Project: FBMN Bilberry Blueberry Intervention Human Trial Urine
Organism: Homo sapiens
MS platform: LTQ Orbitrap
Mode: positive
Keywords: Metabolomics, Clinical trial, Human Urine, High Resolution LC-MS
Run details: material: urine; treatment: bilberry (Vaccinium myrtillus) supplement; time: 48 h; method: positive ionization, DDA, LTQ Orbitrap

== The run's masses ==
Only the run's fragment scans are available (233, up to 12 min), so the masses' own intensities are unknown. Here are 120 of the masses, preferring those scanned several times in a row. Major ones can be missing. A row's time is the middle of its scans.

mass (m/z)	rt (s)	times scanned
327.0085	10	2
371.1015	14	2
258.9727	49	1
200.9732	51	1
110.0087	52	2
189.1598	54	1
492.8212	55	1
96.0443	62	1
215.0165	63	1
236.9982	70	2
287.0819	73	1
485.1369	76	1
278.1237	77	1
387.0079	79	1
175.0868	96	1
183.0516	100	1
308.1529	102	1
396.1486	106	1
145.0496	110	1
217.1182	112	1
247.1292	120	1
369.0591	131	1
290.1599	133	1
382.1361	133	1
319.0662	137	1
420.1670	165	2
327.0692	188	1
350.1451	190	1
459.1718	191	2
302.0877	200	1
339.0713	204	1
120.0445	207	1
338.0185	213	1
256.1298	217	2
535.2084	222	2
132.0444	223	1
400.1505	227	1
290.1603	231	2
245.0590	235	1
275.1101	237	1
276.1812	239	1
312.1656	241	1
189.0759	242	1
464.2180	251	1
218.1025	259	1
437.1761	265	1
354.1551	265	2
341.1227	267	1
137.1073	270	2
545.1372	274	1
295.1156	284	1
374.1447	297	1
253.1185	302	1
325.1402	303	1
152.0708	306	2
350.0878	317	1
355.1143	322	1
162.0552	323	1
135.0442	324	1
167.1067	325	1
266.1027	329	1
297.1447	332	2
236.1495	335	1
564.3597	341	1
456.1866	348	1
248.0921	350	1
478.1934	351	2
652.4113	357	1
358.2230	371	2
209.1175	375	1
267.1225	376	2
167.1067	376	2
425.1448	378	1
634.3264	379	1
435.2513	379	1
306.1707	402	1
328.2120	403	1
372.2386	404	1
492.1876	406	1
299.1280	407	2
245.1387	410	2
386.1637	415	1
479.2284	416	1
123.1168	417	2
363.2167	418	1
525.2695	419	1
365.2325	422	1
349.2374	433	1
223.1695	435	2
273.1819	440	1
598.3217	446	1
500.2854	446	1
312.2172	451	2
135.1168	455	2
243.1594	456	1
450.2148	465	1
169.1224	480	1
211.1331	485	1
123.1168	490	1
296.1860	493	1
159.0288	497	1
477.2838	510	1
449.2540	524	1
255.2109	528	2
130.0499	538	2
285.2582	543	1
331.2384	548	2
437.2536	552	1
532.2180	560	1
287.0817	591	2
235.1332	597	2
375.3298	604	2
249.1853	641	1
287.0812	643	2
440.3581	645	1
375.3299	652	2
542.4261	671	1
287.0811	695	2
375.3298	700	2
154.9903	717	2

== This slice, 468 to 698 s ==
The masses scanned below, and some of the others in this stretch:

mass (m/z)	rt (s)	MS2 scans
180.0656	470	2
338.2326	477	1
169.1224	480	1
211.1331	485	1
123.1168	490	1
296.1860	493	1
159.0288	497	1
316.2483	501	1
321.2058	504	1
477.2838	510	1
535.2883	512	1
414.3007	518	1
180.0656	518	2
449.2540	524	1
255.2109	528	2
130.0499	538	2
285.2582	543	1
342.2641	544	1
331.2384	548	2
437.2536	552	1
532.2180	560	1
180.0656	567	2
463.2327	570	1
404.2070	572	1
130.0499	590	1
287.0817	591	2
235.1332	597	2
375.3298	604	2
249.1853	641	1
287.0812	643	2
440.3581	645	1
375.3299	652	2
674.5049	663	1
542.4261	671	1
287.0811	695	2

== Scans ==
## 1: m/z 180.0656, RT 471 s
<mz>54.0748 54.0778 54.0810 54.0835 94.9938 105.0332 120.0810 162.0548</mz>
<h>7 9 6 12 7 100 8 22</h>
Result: Likely Hippuric acid, O=C(O)CNC(=O)c1ccccc1 (C9H9NO3, [M+H]+). (p = 0.88).
Ranked candidates for C9H9NO3 [M+H]+: Hippuric acid, O=C(O)CNC(=O)c1ccccc1 (0.88); other (0.12)
Annotated peaks: 162.0548 C9H8NO2+ loss of H2O; 105.0332 C7H5O+ benzoyl

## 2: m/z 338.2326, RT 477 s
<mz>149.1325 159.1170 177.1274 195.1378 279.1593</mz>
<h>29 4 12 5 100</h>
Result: Composition C19H32NO4+; not identified further. (p = 1.00). Class: Fatty Acyls.
Annotated peaks: 279.1593 C16H23O4+ loss of C3H9N; 195.1378 C12H19O2+; 177.1274 C12H17O+; 149.1325 C11H17+

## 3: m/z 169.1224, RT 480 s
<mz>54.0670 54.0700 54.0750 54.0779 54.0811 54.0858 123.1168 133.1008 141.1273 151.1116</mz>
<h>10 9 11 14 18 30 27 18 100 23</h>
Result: Ion C10H17O2+, likely [M+H]+ of C10H16O2; structure open. (p = 0.91).
Annotated peaks: 151.1116 C10H15O+ loss of H2O; 141.1273 C9H17O+ loss of CO; 133.1008 C10H13+ loss of 2 H2O; 123.1168 C9H15+ loss of CH2O2

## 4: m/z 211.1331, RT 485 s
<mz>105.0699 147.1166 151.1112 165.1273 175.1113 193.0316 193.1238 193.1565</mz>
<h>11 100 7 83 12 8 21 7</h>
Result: Ion C12H19O3+, likely [M+H]+ of C12H18O3; structure open. A better scan would help confirm this. (p = 0.79).
Ranked candidates for C12H18O3 [M+H]+: 3-[(E)-oct-1-enyl]oxolane-2,5-dione, CCCCCCC=CC1CC(=O)OC1=O (0.21); other (0.79)
Annotated peaks: 175.1113 C12H15O+ loss of 2 H2O; 165.1273 C11H17O+ loss of CH2O2; 151.1112 C10H15O+ loss of C2H4O2; 147.1166 C11H15+ loss of CH2O2 + H2O; 105.0699 C8H9+

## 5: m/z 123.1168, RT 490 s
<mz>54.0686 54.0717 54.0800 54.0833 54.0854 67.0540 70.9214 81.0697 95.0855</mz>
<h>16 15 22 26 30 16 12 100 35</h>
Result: Ion C9H15+, likely [M+H-H2O]+ of C9H16O; structure open. A better scan would help confirm this. (p = 0.78).
Annotated peaks: 95.0855 C7H11+ loss of C2H4; 81.0697 C6H9+ loss of C3H6; 67.0540 C5H7+ loss of C4H8

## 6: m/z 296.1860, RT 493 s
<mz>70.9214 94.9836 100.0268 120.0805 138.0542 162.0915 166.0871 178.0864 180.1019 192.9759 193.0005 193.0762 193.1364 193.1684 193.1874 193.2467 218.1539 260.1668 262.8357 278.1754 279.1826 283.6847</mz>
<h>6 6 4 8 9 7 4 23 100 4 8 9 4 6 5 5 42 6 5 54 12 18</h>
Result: Ion formula probably C16H26NO4+. (p = 0.82).
Annotated peaks: 279.1826 C16H25NO3+•; 278.1754 C16H24NO3+ loss of H2O; 218.1539 C14H20NO+ loss of C2H6O3; 180.1019 C10H14NO2+; 178.0864 C10H12NO2+; 162.0915 C10H12NO+; 138.0542 C7H8NO2+; 120.0805 C8H10N+

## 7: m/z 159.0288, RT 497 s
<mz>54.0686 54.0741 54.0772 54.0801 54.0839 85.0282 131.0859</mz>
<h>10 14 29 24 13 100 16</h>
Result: Ion formula probably C6H7O5+. (p = 0.77).
Annotated peaks: 85.0282 C4H5O2+ loss of C2H2O3

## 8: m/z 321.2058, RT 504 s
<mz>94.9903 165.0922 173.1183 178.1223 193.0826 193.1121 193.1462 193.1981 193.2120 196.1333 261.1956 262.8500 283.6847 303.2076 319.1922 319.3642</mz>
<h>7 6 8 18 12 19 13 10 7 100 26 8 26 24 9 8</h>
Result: Ion formula probably C19H29O4+. May be an in-source fragment. Much of the strong signal is not assigned to this ion.

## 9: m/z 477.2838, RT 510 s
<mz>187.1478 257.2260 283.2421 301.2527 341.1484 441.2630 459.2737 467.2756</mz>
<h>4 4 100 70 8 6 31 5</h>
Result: Ion formula probably C27H41O7+. A better scan would help confirm this. (p = 0.80).
Annotated peaks: 459.2737 C27H39O6+ loss of H2O; 441.2630 C27H37O5+ loss of 2 H2O; 301.2527 C21H33O+; 283.2421 C21H31+; 257.2260 C19H29+

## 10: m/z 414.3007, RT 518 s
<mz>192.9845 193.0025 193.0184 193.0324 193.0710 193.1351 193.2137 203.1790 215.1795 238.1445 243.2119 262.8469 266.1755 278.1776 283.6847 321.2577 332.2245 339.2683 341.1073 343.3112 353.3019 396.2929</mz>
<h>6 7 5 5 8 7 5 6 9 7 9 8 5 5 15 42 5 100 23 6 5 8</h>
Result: Composition C26H40NO3+; not identified further. (p = 0.97).
Annotated peaks: 339.2683 C24H35O+ loss of C2H5NO2; 321.2577 C24H33+ loss of C2H7NO3; 215.1795 C16H23+; 203.1790 C15H23+

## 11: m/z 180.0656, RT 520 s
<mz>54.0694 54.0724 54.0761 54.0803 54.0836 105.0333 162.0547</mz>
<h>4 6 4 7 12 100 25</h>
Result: Likely Hippuric acid, O=C(O)CNC(=O)c1ccccc1 (C9H9NO3, [M+H]+). (p = 0.89). Class: Benzene and substituted derivatives.
Ranked candidates for C9H9NO3 [M+H]+: Hippuric acid, O=C(O)CNC(=O)c1ccccc1 (0.89); other (0.11)
Annotated peaks: 162.0547 C9H8NO2+ loss of H2O; 105.0333 C7H5O+ benzoyl

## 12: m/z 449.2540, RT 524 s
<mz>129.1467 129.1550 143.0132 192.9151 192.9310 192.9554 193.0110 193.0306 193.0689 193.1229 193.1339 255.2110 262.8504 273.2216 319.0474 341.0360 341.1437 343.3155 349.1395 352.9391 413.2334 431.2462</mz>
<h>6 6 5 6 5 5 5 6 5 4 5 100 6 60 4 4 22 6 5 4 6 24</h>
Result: Ion formula probably C25H37O7+. A better scan would help confirm this. (p = 0.85).
Annotated peaks: 273.2216 C19H29O+; 255.2110 C19H27+

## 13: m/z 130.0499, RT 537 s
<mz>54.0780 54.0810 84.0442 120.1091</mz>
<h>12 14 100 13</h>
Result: Ion C5H8NO3+, likely [M+H]+ of C5H7NO3; structure open. (p = 0.76).
Annotated peaks: 84.0442 C4H6NO+ loss of CH2O2

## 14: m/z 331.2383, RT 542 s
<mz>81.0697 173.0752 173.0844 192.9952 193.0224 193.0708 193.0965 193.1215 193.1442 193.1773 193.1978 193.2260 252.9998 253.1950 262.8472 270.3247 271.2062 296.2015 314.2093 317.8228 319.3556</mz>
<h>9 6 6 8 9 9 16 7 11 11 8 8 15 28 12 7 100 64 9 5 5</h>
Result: Mass differences fit H2O + NH3 to 296.2015.

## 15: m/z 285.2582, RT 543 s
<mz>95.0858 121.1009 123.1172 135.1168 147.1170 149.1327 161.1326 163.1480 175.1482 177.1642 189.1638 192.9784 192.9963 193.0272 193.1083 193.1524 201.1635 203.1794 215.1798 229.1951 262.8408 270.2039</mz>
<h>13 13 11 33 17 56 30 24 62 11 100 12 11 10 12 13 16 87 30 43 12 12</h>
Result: Composition C21H33+; not identified further. (p = 1.00).
Annotated peaks: 229.1951 C17H25+ loss of C4H8; 215.1798 C16H23+ loss of C5H10; 203.1794 C15H23+ loss of C6H10; 201.1635 C15H21+ loss of C6H12; 189.1638 C14H21+ loss of C7H12; 177.1642 C13H21+; 175.1482 C13H19+; 163.1480 C12H19+; 161.1326 C12H17+; 149.1327 C11H17+; 147.1170 C11H15+; 135.1168 C10H15+; 123.1172 C9H15+; 121.1009 C9H13+; 95.0858 C7H11+

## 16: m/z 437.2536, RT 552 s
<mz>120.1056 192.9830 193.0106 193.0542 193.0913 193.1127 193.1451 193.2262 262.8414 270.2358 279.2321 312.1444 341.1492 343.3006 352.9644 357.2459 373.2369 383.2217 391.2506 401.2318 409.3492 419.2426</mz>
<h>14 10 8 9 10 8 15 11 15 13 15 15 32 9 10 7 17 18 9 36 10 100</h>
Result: Ion formula probably C24H37O7+. (p = 0.81).
Annotated peaks: 419.2426 C24H35O6+ loss of H2O; 401.2318 C24H33O5+ loss of 2 H2O; 383.2217 C24H31O4+ loss of 3 H2O; 373.2369 C23H33O4+ loss of CH2O2 + H2O; 279.2321 C18H31O2+

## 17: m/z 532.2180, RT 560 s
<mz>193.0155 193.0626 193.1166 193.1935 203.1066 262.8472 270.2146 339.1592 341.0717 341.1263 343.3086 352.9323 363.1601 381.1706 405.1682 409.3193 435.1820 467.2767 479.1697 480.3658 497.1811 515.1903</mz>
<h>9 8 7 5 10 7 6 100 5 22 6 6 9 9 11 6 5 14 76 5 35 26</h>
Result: Ion formula probably C27H34NO10+. (p = 0.57).
Annotated peaks: 515.1903 C27H31O10+ loss of NH3; 497.1811 C27H29O9+ loss of H2O + NH3; 479.1697 C27H27O8+ loss of 2 H2O + NH3; 405.1682 C25H25O5+; 339.1592 C21H23O4+; 203.1066 C13H15O2+

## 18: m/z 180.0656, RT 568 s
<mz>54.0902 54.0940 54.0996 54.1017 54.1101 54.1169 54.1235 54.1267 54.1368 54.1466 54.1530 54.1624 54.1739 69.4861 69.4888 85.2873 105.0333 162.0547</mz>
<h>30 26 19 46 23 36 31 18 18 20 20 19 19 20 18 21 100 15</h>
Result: [M+H]+ of C9H9NO3: Hippuric acid, O=C(O)CNC(=O)c1ccccc1. Much of the strong signal is not assigned to this ion.

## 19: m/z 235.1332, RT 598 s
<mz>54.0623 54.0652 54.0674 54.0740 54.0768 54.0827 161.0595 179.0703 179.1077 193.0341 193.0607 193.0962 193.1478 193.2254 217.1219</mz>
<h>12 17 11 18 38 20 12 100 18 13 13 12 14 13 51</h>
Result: Composition C14H19O3+; not identified further. A better scan would help confirm this.

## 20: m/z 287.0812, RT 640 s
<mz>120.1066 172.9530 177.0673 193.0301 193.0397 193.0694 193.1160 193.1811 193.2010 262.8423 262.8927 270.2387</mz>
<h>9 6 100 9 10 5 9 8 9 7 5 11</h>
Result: Ion C9H21O6P2+, likely [M+H]+ of C9H20O6P2; structure open. A better scan would help confirm this. (p = 0.71).
Ranked candidates for C9H20O6P2 [M+H]+: CCC1(COP(C)(=O)OC)COP(C)(=O)OC1 (0.27); other (0.73)
Annotated peaks: 177.0673 C7H14O3P+

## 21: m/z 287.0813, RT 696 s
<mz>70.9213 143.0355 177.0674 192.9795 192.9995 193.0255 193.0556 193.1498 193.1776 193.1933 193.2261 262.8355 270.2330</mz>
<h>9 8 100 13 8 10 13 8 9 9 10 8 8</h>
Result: Ion formula probably C9H21O6P2+. A better scan would help confirm this. (p = 0.73).
Ranked candidates for C9H20O6P2 [M+H]+: CCC1(COP(C)(=O)OC)COP(C)(=O)OC1 (0.27); other (0.73)
Annotated peaks: 177.0674 C7H14O3P+

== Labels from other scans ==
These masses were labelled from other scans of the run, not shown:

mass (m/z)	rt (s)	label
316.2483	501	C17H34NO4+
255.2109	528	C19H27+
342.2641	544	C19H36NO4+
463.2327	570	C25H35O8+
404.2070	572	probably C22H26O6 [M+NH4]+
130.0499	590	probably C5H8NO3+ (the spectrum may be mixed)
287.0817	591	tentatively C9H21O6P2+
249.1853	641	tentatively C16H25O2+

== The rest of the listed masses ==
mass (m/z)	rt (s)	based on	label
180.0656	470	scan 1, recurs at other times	likely Hippuric acid, C9H9NO3 [M+H]+ (perhaps background, or a peak's tail)
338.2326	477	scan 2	C19H32NO4+
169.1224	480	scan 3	probably C10H16O2 [M+H]+
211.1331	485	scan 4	probably C12H18O3 [M+H]+
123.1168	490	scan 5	probably C9H16O [M+H-H2O]+
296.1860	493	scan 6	tentatively C16H26NO4+
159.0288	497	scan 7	tentatively C6H7O5+
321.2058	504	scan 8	tentatively C19H29O4+ (the spectrum may be mixed)
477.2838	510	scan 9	tentatively C27H41O7+
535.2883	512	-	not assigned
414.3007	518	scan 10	C26H40NO3+
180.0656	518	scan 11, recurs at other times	likely Hippuric acid, C9H9NO3 [M+H]+ (perhaps background, or a peak's tail)
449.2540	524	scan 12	tentatively C25H37O7+
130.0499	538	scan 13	probably C5H7NO3 [M+H]+
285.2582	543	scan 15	C21H33+
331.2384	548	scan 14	not assigned
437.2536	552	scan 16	tentatively C24H37O7+
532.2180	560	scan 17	tentatively C27H34NO10+
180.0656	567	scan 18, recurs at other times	likely Hippuric acid, C9H9NO3 [M+H]+ (the spectrum may be mixed) (perhaps background, or a peak's tail)
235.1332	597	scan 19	probably C14H19O3+
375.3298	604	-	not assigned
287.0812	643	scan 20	probably C9H20O6P2 [M+H]+
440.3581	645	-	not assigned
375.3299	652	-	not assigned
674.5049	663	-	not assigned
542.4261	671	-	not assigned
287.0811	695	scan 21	tentatively C9H21O6P2+